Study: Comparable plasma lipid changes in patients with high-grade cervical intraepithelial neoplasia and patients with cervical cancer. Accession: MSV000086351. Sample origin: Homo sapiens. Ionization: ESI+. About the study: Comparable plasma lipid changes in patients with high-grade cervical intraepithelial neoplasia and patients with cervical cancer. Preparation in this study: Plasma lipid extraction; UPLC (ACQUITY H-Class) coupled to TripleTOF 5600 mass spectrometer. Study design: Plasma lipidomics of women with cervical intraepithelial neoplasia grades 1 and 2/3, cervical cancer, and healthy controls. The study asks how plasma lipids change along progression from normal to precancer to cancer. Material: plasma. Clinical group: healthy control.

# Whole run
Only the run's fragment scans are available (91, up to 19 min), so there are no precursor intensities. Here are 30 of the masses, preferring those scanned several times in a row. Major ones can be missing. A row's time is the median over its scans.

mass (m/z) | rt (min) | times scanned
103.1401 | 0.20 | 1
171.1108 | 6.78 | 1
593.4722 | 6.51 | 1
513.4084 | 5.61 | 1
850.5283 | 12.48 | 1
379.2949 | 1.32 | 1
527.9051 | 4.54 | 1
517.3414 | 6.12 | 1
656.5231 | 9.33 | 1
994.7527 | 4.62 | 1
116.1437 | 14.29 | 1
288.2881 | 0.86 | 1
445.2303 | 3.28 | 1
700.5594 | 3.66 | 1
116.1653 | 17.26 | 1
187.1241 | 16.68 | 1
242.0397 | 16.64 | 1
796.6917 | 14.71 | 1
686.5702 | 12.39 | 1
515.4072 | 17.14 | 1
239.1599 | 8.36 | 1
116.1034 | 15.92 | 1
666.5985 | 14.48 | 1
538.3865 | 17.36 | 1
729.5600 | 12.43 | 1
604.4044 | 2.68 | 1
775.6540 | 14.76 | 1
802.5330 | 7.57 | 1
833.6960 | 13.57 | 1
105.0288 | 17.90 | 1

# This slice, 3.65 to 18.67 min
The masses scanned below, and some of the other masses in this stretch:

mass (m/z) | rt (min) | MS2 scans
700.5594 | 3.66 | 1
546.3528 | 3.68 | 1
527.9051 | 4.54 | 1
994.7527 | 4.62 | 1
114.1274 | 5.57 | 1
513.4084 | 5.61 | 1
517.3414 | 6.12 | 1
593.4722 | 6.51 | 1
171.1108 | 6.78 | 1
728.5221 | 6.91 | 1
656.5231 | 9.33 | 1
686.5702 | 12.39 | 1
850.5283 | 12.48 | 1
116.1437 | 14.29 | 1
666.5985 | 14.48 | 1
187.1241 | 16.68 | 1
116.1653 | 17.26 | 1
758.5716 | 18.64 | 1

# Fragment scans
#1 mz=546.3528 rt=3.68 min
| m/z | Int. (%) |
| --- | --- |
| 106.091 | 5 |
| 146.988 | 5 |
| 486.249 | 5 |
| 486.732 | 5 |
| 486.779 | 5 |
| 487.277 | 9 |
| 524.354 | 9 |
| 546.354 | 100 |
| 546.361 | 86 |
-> Tentatively the lipid LPC 18:0 or its isomer PC O-18:0 (C26H54NO7P, [M+Na]+).

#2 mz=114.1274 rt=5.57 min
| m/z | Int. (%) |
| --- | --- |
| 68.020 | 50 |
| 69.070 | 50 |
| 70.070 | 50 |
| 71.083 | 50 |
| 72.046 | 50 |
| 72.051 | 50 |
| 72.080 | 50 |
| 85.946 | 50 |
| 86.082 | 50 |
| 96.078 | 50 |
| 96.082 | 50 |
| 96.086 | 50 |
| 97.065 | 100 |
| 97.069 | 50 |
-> Ion formula probably C7H16N+.

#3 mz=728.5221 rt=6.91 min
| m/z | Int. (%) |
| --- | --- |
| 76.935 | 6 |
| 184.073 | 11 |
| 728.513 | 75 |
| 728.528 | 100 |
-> Likely formula C40H74NO8P ([M+H]+, ion C40H75NO8P+). A better scan would help confirm this. (p = 0.75).
Peak assignments:
  728.528: precursor
  184.073: C5H15NO4P+

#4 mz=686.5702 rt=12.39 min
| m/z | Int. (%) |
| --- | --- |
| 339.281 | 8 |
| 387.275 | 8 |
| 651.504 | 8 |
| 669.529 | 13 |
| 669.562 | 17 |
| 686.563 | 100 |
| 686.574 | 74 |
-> Ion formula probably C43H76NO5+.

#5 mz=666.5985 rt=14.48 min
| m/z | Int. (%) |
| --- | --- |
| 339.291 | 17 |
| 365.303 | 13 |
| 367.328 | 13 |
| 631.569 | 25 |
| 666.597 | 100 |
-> Likely formula C41H76O5 ([M+NH4]+, ion C41H80NO5+).

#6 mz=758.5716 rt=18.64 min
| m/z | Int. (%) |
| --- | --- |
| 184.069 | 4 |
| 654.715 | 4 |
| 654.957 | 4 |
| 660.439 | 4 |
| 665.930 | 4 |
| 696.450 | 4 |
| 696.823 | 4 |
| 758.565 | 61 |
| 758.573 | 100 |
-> Ion formula probably C42H81NO8P+.

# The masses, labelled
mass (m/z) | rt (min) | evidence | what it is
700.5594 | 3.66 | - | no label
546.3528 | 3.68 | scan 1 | tentatively LPC 18:0 or its isomer PC O-18:0, C26H54NO7P [M+Na]+
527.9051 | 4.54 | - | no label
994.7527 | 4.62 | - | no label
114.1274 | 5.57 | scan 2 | tentatively C7H16N+
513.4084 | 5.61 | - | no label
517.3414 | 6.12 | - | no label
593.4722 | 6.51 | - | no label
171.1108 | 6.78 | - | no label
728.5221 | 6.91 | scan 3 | probably C40H74NO8P [M+H]+
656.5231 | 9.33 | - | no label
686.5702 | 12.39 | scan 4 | tentatively C43H76NO5+
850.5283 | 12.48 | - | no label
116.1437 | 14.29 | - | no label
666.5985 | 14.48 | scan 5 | probably C41H76O5 [M+NH4]+
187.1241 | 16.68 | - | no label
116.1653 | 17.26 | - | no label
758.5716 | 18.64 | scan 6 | tentatively C42H81NO8P+